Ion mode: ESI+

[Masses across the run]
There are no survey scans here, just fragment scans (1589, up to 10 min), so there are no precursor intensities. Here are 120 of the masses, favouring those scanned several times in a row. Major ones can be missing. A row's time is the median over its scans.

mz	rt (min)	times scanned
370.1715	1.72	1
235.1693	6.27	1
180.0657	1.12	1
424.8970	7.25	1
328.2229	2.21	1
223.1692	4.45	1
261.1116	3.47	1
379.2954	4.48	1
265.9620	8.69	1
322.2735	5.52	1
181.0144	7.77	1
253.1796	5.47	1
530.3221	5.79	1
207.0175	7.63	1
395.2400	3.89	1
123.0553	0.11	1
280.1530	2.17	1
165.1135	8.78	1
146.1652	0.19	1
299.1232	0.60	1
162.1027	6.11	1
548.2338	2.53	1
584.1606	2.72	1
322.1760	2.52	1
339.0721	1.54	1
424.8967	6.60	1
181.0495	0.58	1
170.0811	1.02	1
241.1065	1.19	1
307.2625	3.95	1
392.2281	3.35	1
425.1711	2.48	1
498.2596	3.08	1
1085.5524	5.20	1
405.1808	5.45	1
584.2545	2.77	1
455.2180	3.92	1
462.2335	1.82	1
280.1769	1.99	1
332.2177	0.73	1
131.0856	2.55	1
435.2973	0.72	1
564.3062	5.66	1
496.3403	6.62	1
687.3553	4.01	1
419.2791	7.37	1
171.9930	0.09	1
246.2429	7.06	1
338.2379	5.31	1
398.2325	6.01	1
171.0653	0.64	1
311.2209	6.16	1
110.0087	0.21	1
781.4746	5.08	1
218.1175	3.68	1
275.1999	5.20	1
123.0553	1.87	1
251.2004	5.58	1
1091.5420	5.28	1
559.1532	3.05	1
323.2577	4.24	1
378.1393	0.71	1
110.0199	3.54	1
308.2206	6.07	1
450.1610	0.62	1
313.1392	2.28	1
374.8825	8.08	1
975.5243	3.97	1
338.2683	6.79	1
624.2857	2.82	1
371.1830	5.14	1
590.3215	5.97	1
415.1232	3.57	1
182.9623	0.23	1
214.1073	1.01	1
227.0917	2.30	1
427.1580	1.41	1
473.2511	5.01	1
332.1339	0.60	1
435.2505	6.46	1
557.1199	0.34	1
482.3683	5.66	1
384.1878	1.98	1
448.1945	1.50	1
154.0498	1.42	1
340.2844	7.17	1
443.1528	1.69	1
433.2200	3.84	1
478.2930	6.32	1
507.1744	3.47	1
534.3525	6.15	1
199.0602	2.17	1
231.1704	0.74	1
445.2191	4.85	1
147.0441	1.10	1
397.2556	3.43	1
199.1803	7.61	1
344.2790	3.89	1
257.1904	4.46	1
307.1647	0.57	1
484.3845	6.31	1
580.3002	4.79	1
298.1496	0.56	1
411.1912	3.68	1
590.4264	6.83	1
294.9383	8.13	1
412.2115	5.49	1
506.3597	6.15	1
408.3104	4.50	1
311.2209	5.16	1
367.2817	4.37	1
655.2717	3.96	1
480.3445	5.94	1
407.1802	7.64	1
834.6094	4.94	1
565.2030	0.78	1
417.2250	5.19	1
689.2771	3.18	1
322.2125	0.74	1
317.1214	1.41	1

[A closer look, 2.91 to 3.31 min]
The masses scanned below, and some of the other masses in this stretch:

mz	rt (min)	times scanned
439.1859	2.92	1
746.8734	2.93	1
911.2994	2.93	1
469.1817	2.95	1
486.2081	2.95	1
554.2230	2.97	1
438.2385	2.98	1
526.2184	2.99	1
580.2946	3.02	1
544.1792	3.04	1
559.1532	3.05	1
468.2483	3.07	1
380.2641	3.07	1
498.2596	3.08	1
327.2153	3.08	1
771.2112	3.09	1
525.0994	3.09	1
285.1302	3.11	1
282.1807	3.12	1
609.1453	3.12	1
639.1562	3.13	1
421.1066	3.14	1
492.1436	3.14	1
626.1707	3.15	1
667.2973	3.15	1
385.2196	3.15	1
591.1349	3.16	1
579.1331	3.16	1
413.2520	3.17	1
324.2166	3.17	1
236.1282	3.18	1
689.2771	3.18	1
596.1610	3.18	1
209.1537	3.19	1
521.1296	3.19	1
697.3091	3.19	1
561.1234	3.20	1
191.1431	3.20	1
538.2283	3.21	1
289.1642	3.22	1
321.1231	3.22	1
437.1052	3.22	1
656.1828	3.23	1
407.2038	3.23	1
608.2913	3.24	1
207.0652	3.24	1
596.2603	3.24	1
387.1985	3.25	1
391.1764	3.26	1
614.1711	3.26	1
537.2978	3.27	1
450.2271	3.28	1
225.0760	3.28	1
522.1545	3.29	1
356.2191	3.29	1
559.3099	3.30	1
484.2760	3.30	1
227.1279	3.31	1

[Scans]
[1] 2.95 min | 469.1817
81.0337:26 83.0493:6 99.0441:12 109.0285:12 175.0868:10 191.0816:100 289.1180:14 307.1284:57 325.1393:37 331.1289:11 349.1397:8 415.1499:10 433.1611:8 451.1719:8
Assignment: Best ion formula, uncertain: C21H29N2O10+.
Peak assignments:
451.1719 = C21H27N2O9+ loss of H2O
433.1611 = C21H25N2O8+ loss of 2 H2O
415.1499 = C21H23N2O7+ loss of 3 H2O
349.1397 = C17H21N2O6+
331.1289 = C17H19N2O5+
325.1393 = C15H21N2O6+
307.1284 = C15H19N2O5+
289.1180 = C15H17N2O4+
191.0816 = C10H11N2O2+
175.0868 = C10H11N2O+
109.0285 = C6H5O2+
99.0441 = C5H7O2+
83.0493 = C5H7O+
81.0337 = C5H5O+

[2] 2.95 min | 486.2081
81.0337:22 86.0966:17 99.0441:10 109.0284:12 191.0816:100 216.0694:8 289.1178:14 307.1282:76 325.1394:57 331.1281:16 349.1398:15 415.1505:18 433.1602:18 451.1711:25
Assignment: C21H32N3O10+; most likely C21H28N2O10 as [M+NH4]+. No structure assigned.
Peak assignments:
451.1711 = C21H27N2O9+ loss of H2O + NH3
433.1602 = C21H25N2O8+ loss of 2 H2O + NH3
415.1505 = C21H23N2O7+
349.1398 = C17H21N2O6+
331.1281 = C14H21NO8+•
325.1394 = C15H21N2O6+
307.1282 = C15H19N2O5+
289.1178 = C15H17N2O4+
191.0816 = C10H11N2O2+
109.0284 = C6H5O2+
99.0441 = C5H7O2+
86.0966 = C5H12N+
81.0337 = C5H5O+

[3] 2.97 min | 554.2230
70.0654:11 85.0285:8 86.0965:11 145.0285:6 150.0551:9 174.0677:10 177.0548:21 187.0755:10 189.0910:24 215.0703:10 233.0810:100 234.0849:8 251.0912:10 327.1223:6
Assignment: C26H36NO12+; most likely C26H32O12 as [M+NH4]+. No structure assigned.
Peak assignments:
327.1223 = C19H19O5+
251.0912 = C13H15O5+
233.0810 = C13H13O4+
215.0703 = C13H11O3+
189.0910 = C12H13O2+
187.0755 = C12H11O2+
177.0548 = C10H9O3+
150.0551 = C8H8NO2+
145.0285 = C9H5O2+
85.0285 = C4H5O2+

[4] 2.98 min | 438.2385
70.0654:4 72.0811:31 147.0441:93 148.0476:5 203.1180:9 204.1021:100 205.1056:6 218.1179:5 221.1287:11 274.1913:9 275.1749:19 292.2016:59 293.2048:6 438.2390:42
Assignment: Formula C25H31N3O4, ion [M+H]+. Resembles Dicoumaroyl Spermidine (O=C(C=Cc1ccc(O)cc1)NCCCCNCCCNC(=O)C=Cc1ccc(O)cc1) but not peak for peak; possibly an isomer.
Peak assignments:
438.2390 = C25H32N3O4+ (precursor)
292.2016 = C16H26N3O2+
275.1749 = C16H23N2O2+
274.1913 = C16H24N3O+
221.1287 = C12H17N2O2+
204.1021 = C12H14NO2+
203.1180 = C12H15N2O+
147.0441 = C9H7O2+
72.0811 = C4H10N+

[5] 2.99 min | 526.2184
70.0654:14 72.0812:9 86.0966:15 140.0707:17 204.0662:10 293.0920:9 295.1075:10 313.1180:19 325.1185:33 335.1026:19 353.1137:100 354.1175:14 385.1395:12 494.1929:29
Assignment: Best ion formula, uncertain: C27H32N3O8+.
Peak assignments:
494.1929 = C26H28N3O7+ loss of CH4O
385.1395 = C20H21N2O6+
353.1137 = C19H17N2O5+
335.1026 = C19H15N2O4+
325.1185 = C18H17N2O4+
313.1180 = C17H17N2O4+
295.1075 = C17H15N2O3+
293.0920 = C17H13N2O3+
204.0662 = C11H10NO3+
140.0707 = C7H10NO2+
86.0966 = C5H12N+
72.0812 = C4H10N+
70.0654 = C4H8N+

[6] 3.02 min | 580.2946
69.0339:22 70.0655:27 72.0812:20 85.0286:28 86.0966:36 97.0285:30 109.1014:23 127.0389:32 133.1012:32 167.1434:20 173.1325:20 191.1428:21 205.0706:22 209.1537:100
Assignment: The ion is C26H46NO13+.
Peak assignments:
209.1537 = C13H21O2+
205.0706 = C8H13O6+
191.1428 = C13H19O+
173.1325 = C13H17+
167.1434 = C11H19O+
133.1012 = C10H13+
127.0389 = C6H7O3+
109.1014 = C8H13+
97.0285 = C5H5O2+
85.0286 = C4H5O2+
69.0339 = C4H5O+

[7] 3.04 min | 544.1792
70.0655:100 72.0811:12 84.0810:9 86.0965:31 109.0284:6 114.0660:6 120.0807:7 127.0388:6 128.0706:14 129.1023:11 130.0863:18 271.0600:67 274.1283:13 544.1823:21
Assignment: The ion is C27H30NO11+.
Peak assignments:
544.1823 = C27H30NO11+ (precursor)
274.1283 = C12H20NO6+
271.0600 = C15H11O5+
130.0863 = C6H12NO2+
128.0706 = C6H10NO2+
127.0388 = C6H7O3+
120.0807 = C8H10N+
109.0284 = C6H5O2+
86.0965 = C5H12N+
84.0810 = C5H10N+
72.0811 = C4H10N+
70.0655 = C4H8N+

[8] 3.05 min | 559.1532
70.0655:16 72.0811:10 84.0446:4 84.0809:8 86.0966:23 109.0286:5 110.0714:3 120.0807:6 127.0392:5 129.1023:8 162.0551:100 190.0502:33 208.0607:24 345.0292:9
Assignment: Low-mass fragments fit 120.0807 C8H10N+, 109.0286 C6H5O2+, 86.0966 C5H12N+, 84.0809 C5H10N+, 72.0811 C4H10N+, 70.0655 C4H8N+. Often a marker: 86.0966 (leucine or isoleucine immonium), 70.0655 (proline immonium); isomers are possible. No formula scored well. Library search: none.

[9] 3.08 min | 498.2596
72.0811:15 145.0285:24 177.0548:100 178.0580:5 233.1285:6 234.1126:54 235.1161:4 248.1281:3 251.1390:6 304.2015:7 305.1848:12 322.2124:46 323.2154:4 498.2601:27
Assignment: Putatively Di-feruloyl-spermidine (C27H35N3O6, [M+H]+): COc1cc(C=CC(=O)NCCCCNCCCNC(=O)C=Cc2ccc(O)c(OC)c2)ccc1O.
Peak assignments:
498.2601 = C27H36N3O6+ (precursor)
322.2124 = C17H28N3O3+
305.1848 = C17H25N2O3+
234.1126 = C13H16NO3+ (piece *CCCNC(=O)C=Cc1ccc(O)c(OC)c1)
177.0548 = C10H9O3+ feruloyl acylium
145.0285 = C9H5O2+

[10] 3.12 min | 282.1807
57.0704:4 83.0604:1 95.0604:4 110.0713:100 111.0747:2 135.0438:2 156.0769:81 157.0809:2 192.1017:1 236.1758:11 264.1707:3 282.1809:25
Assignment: Level 2: C14H23N3O3 | [M+H]+ | CCCCCCCC(=O)NC(Cc1c[nH]cn1)C(=O)O The spectrum does not separate it from His-C8:0 (CCCCCCCC(=O)NC(Cc1ncc[nH]1)C(=O)O).
Peak assignments:
282.1809 = C14H24N3O3+ (precursor)
264.1707 = C14H22N3O2+ loss of H2O
236.1758 = C13H22N3O+ loss of CH2O2
156.0769 = C6H10N3O2+
110.0713 = C5H8N3+
95.0604 = C5H7N2+

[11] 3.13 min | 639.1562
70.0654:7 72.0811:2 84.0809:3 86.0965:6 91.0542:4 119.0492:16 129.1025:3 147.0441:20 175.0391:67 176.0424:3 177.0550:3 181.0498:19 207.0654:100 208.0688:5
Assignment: The ion is C28H31O17+.
Peak assignments:
207.0654 = C11H11O4+
181.0498 = C9H9O4+
175.0391 = C10H7O3+
147.0441 = C9H7O2+
119.0492 = C8H7O+

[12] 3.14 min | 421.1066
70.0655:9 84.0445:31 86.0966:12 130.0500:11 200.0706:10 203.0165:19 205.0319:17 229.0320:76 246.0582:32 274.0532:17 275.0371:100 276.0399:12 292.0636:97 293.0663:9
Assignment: C19H21N2O7S+; most likely C19H20N2O7S as [M+H]+. No structure assigned. Likely class: Carboxylic acids and derivatives.
Peak assignments:
292.0636 = C14H14NO4S+
275.0371 = C14H11O4S+
274.0532 = C14H12NO3S+
246.0582 = C13H12NO2S+
229.0320 = C13H9O2S+
205.0319 = C11H9O2S+
203.0165 = C11H7O2S+
200.0706 = C12H10NO2+
130.0500 = C5H8NO3+
86.0966 = C5H12N+
84.0445 = C4H6NO+
70.0655 = C4H8N+
Chance of each structure for C19H20N2O7S [M+H]+:
CC1=C(SCC(NC(=O)CCC(N)C(=O)O)C(=O)O)C(=O)c2ccccc2C1=O (in silico), p=15%
NC(CCC(=O)SCC(N=Cc1cc(O)c2ccccc2c1O)C(=O)O)C(=O)O (in silico), p=3%
NC(CCC(=O)NC(CSCC1=CC(=O)c2ccccc2C1=O)C(=O)O)C(=O)O (in silico), p=3%
something else, p=79%

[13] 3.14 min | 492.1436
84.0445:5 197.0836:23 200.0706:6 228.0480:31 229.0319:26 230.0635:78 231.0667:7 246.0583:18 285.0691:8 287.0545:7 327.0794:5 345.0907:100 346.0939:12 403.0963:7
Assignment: Low-mass fragments fit 84.0445 C4H6NO+. Candidate ion formulas, none certain: C22H26N3O8S+ 0.13. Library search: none.

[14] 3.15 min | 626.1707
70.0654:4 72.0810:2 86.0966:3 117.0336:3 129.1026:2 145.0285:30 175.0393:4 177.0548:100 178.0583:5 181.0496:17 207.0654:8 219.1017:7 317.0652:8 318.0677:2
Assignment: C27H32NO16+; most likely C27H28O16 as [M+NH4]+. No structure assigned.
Peak assignments:
317.0652 = C16H13O7+
219.1017 = C13H15O3+
207.0654 = C11H11O4+
181.0496 = C9H9O4+
177.0548 = C10H9O3+
145.0285 = C9H5O2+

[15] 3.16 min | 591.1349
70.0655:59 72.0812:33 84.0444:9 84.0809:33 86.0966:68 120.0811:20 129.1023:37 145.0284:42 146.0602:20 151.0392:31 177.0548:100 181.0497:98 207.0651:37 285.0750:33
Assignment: Low-mass fragments fit 120.0811 C8H10N+, 86.0966 C5H12N+, 84.0809 C5H10N+, 84.0444 C4H6NO+, 72.0812 C4H10N+, 70.0655 C4H8N+. Often a marker: 120.0811 (phenylalanine immonium), 84.0809 (lysine or pipecolate immonium), 70.0655 (proline immonium); isomers are possible. No formula scored well. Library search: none.

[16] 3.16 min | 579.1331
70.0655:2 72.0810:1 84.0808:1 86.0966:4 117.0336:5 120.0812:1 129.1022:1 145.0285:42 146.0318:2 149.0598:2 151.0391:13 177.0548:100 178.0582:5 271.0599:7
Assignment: Best ion formula, uncertain: C26H27O15+.
Peak assignments:
271.0599 = C15H11O5+
177.0548 = C10H9O3+
151.0391 = C8H7O3+
145.0285 = C9H5O2+
117.0336 = C8H5O+

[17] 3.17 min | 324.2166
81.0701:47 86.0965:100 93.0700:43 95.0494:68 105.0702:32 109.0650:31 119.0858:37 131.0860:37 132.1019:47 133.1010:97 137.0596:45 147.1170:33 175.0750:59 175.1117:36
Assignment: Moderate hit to JA-L-Ile, CCC=CCC1C(=O)CCC1CC(=O)NC(C(=O)O)C(C)CC; C18H29NO4 as [M+H]+. The formula is firmer than the structure.
Peak assignments:
175.1117 = C12H15O+
147.1170 = C11H15+
133.1010 = C10H13+
132.1019 = C6H14NO2+
131.0860 = C10H11+
119.0858 = C9H11+
109.0650 = C7H9O+
105.0702 = C8H9+
95.0494 = C6H7O+
93.0700 = C7H9+
86.0965 = C5H12N+
81.0701 = C6H9+

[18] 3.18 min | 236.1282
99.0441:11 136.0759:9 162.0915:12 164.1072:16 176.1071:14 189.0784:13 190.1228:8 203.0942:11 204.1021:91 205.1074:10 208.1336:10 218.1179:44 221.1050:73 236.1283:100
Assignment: C13H18NO3+; most likely C13H17NO3 as [M+H]+. No structure assigned.
Peak assignments:
236.1283 = C13H18NO3+ (precursor)
221.1050 = C12H15NO3+•
218.1179 = C13H16NO2+ loss of H2O
208.1336 = C12H18NO2+ loss of CO
204.1021 = C12H14NO2+ loss of CH4O
203.0942 = C12H13NO2+•
190.1228 = C12H16NO+ loss of CH2O2
189.0784 = C11H11NO2+•
176.1071 = C11H14NO+ loss of C2H4O2
164.1072 = C10H14NO+ loss of C3H4O2
162.0915 = C10H12NO+ loss of C3H6O2
136.0759 = C8H10NO+
99.0441 = C5H7O2+

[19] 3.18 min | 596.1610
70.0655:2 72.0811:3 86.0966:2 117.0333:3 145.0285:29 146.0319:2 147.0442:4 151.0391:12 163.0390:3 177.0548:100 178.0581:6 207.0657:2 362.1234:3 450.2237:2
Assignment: The ion is C26H30NO15+.
Peak assignments:
177.0548 = C10H9O3+
151.0391 = C8H7O3+
145.0285 = C9H5O2+

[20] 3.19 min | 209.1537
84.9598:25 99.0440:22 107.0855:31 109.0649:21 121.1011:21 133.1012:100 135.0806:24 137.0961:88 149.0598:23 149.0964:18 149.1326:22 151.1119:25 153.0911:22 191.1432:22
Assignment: The ion is C13H21O2+.
Peak assignments:
191.1432 = C13H19O+ loss of H2O
153.0911 = C9H13O2+ loss of C4H8
151.1119 = C10H15O+ loss of C3H6O
149.1326 = C11H17+ loss of C2H4O2
149.0964 = C10H13O+ loss of C3H8O
137.0961 = C9H13O+ loss of C4H8O
135.0806 = C9H11O+ loss of C4H10O
133.1012 = C10H13+ loss of C3H8O2
121.1011 = C9H13+ loss of C4H8O2
109.0649 = C7H9O+
107.0855 = C8H11+
99.0440 = C5H7O2+

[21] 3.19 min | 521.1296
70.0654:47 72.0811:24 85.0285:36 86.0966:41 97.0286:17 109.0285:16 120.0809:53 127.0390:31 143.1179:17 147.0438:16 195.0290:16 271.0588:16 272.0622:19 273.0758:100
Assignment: Low-mass fragments fit 120.0809 C8H10N+, 109.0285 C6H5O2+, 97.0286 C5H5O2+, 86.0966 C5H12N+, 85.0285 C4H5O2+, 72.0811 C4H10N+, 70.0654 C4H8N+. Often a marker: 120.0809 (phenylalanine immonium), 86.0966 (leucine or isoleucine immonium), 70.0654 (proline immonium); isomers are possible. No formula scored well. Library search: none.

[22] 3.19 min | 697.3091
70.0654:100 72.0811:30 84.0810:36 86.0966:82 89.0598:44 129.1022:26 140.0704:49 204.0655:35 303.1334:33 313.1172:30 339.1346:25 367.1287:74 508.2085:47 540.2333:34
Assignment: Low-mass fragments fit 89.0598 C4H9O2+, 86.0966 C5H12N+, 84.0810 C5H10N+, 72.0811 C4H10N+, 70.0654 C4H8N+. Often a marker: 89.0598 (polyethylene glycol unit), 86.0966 (leucine or isoleucine immonium), 84.0810 (lysine or pipecolate immonium); isomers are possible. No formula scored well. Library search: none.

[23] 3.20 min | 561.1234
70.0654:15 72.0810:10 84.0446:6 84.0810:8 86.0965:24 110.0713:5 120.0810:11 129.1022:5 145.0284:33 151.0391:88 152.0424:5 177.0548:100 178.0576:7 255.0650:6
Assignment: Low-mass fragments fit 120.0810 C8H10N+, 86.0965 C5H12N+, 84.0810 C5H10N+, 84.0446 C4H6NO+, 72.0810 C4H10N+, 70.0654 C4H8N+. Often a marker: 86.0965 (leucine or isoleucine immonium), 70.0654 (proline immonium); isomers are possible. No formula scored well. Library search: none.

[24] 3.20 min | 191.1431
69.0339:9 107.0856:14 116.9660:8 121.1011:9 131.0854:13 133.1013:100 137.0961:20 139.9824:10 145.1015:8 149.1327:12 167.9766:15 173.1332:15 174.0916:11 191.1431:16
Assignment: The ion is C13H19O+.
Peak assignments:
191.1431 = C13H19O+ (precursor)
173.1332 = C13H17+ loss of H2O
149.1327 = C11H17+ loss of C2H2O
145.1015 = C11H13+ loss of C2H6O
137.0961 = C9H13O+ loss of C4H6
133.1013 = C10H13+ loss of C3H6O
131.0854 = C10H11+ loss of C3H8O
121.1011 = C9H13+ loss of C4H6O
107.0856 = C8H11+ loss of C5H8O
69.0339 = C4H5O+

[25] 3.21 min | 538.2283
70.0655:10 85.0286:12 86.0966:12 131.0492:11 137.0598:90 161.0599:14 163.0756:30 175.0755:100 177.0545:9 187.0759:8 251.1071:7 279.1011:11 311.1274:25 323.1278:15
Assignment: The ion is C26H36NO11+.
Peak assignments:
311.1274 = C19H19O4+
279.1011 = C18H15O3+
251.1071 = C17H15O2+
187.0759 = C12H11O2+
177.0545 = C10H9O3+
175.0755 = C11H11O2+
163.0756 = C10H11O2+
161.0599 = C10H9O2+
137.0598 = C8H9O2+
131.0492 = C9H7O+
85.0286 = C4H5O2+

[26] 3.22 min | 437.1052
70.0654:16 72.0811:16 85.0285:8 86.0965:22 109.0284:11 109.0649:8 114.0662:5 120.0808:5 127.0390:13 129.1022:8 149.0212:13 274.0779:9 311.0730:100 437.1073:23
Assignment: Low-mass fragments fit 109.0649 C7H9O+, 86.0965 C5H12N+, 85.0285 C4H5O2+, 72.0811 C4H10N+, 70.0654 C4H8N+. Often a marker: 86.0965 (leucine or isoleucine immonium), 70.0654 (proline immonium); isomers are possible. No formula scored well. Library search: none.

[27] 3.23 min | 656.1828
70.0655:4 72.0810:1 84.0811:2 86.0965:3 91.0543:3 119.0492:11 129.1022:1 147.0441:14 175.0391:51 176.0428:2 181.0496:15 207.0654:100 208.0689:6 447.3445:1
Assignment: C28H34NO17+; most likely C28H30O17 as [M+NH4]+. No structure assigned.
Peak assignments:
207.0654 = C11H11O4+
181.0496 = C9H9O4+
175.0391 = C10H7O3+
147.0441 = C9H7O2+
119.0492 = C8H7O+

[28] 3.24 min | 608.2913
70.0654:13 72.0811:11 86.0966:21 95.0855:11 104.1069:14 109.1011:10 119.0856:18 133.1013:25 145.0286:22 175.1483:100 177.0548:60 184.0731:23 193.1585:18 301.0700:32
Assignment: The ion is C27H46NO14+.
Peak assignments:
301.0700 = C16H13O6+
193.1585 = C13H21O+
177.0548 = C10H9O3+
175.1483 = C13H19+
145.0286 = C9H5O2+
133.1013 = C10H13+
119.0856 = C9H11+
109.1011 = C8H13+
95.0855 = C7H11+

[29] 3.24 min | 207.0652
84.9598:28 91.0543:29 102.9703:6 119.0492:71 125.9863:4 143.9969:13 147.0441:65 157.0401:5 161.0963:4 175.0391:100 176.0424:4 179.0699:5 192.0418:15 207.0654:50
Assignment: The ion is C11H11O4+.
Peak assignments:
207.0654 = C11H11O4+ (precursor)
192.0418 = C10H8O4+•
179.0699 = C10H11O3+ loss of CO
175.0391 = C10H7O3+ loss of CH4O
147.0441 = C9H7O2+ loss of C2H4O2
119.0492 = C8H7O+ loss of C3H4O3
91.0543 = C7H7+

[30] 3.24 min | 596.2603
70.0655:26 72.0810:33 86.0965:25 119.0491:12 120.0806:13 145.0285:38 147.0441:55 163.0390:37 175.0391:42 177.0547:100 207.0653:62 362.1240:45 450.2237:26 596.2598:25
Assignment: Low-mass fragments fit 120.0806 C8H10N+, 86.0965 C5H12N+, 72.0810 C4H10N+, 70.0655 C4H8N+. Often a marker: 86.0965 (leucine or isoleucine immonium), 70.0655 (proline immonium); isomers are possible. No formula scored well. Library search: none.

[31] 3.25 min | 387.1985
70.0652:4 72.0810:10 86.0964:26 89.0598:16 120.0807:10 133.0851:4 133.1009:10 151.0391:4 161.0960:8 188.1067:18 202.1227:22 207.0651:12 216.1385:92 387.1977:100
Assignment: Low-mass fragments fit 133.1009 C10H13+, 120.0807 C8H10N+, 89.0598 C4H9O2+, 86.0964 C5H12N+, 72.0810 C4H10N+. Often a marker: 89.0598 (polyethylene glycol unit), 86.0964 (leucine or isoleucine immonium); isomers are possible. No formula scored well. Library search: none.

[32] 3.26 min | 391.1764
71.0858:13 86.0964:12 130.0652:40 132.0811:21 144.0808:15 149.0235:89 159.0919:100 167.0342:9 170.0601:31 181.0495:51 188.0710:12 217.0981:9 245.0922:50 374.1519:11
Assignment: Neutral formula C22H22N4O3 ([M+H]+); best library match H-trp-trp-oh, SMILES NC(Cc1c[nH]c2ccccc12)C(=O)NC(Cc1c[nH]c2ccccc12)C(=O)O.
Peak assignments:
374.1519 = C22H20N3O3+ loss of NH3
245.0922 = C13H13N2O3+
217.0981 = C12H13N2O2+
188.0710 = C11H10NO2+ (piece *C(Cc1c[nH]c2ccccc12)C(=O)O)
170.0601 = C11H8NO+
159.0919 = C10H11N2+ tryptophan immonium
149.0235 = C8H5O3+
144.0808 = C10H10N+
132.0811 = C9H10N+ (piece *Cc1c[nH]c2ccccc12)
130.0652 = C9H8N+ indolylmethyl (quinolinium)
86.0964 = C5H12N+
71.0858 = C5H11+

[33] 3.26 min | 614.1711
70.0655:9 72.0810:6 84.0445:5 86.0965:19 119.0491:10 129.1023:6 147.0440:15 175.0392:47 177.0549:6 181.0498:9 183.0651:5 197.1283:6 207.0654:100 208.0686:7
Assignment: The ion is C26H32NO16+.
Peak assignments:
207.0654 = C11H11O4+
183.0651 = C9H11O4+
181.0498 = C9H9O4+
177.0549 = C10H9O3+
175.0392 = C10H7O3+
147.0440 = C9H7O2+
119.0491 = C8H7O+

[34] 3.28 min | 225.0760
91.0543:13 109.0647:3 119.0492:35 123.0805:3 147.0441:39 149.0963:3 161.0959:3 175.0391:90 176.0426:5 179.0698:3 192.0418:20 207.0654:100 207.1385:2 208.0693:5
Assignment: Sinapic acid, C11H12O5, [M+H]+, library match (level 2). SMILES COc1cc(C=CC(=O)O)cc(OC)c1O.
Peak assignments:
207.0654 = C11H11O4+ loss of H2O
192.0418 = C10H8O4+•
179.0698 = C10H11O3+ loss of CH2O2
175.0391 = C10H7O3+
147.0441 = C9H7O2+ coumaroyl acylium
119.0492 = C8H7O+
91.0543 = C7H7+ benzyl/tropylium

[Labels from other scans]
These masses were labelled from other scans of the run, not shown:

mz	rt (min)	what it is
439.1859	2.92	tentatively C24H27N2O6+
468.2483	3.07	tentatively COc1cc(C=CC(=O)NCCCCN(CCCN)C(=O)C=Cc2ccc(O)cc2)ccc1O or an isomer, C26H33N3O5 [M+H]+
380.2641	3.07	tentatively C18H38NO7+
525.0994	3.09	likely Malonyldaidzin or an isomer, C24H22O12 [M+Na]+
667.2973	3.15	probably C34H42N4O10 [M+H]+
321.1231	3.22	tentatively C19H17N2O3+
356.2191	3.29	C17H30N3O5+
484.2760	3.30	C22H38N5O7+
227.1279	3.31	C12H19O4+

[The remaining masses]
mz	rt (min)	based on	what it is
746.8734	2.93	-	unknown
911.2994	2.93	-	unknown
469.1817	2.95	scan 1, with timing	probably [M+H]+ of the molecule that gives 486.2081 (C21H28N2O10)
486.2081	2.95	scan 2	probably C21H28N2O10 [M+NH4]+
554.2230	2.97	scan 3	probably C26H32O12 [M+NH4]+
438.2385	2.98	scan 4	tentatively Dicoumaroyl Spermidine or an isomer, C25H31N3O4 [M+H]+
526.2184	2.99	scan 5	tentatively C27H32N3O8+
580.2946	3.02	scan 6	C26H46NO13+
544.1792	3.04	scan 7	C27H30NO11+
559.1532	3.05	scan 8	unknown
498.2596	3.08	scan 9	putatively Di-feruloyl-spermidine, C27H35N3O6 [M+H]+
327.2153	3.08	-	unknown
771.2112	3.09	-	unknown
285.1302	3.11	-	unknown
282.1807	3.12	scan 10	putatively CCCCCCCC(=O)NC(Cc1c[nH]cn1)C(=O)O or an isomer, C14H23N3O3 [M+H]+
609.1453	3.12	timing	probably [M+H]+ of the molecule that gives 626.1707 (C27H28O16)
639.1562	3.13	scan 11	C28H31O17+
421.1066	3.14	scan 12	probably C19H20N2O7S [M+H]+
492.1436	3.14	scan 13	unknown
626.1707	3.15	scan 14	probably C27H28O16 [M+NH4]+
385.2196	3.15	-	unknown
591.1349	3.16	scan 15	unknown
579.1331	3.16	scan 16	tentatively C26H27O15+
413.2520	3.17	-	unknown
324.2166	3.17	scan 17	tentatively JA-L-Ile or an isomer, C18H29NO4 [M+H]+
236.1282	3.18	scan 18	probably C13H17NO3 [M+H]+
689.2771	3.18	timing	probably [M+Na]+ of the molecule that gives 667.2973 (C34H42N4O10)
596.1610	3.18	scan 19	C26H30NO15+
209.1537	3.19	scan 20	C13H21O2+
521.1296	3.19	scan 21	unknown
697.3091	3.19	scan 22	unknown
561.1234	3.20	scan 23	unknown
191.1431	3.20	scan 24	C13H19O+
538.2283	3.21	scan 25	C26H36NO11+
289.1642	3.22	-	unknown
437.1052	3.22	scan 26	unknown
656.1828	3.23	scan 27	probably C28H30O17 [M+NH4]+
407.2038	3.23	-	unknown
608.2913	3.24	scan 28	C27H46NO14+
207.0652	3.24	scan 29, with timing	probably [M+H-H2O]+ of the molecule that gives 225.0760 (putatively Sinapic acid)
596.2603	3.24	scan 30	unknown
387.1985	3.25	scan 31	unknown
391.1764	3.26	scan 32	putatively H-trp-trp-oh, C22H22N4O3 [M+H]+
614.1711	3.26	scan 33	C26H32NO16+
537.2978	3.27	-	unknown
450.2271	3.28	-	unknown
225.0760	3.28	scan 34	putatively Sinapic acid, C11H12O5 [M+H]+
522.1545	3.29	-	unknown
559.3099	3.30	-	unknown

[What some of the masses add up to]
- At 2.95 min, 2 masses probably come from one molecule, C21H28N2O10: 486.2081 [M+NH4]+ and 469.1817 [M+H]+.
- At 3.15 min, 2 masses probably come from one molecule, C27H28O16: 626.1707 [M+NH4]+ and 609.1453 [M+H]+.
- At 3.15 min, 2 masses probably come from one molecule, C34H42N4O10: 667.2973 [M+H]+ and 689.2771 [M+Na]+.
- At 3.28 min, 2 masses probably come from one molecule, putatively Sinapic acid (C11H12O5): 225.0760 [M+H]+ and 207.0652 [M+H-H2O]+.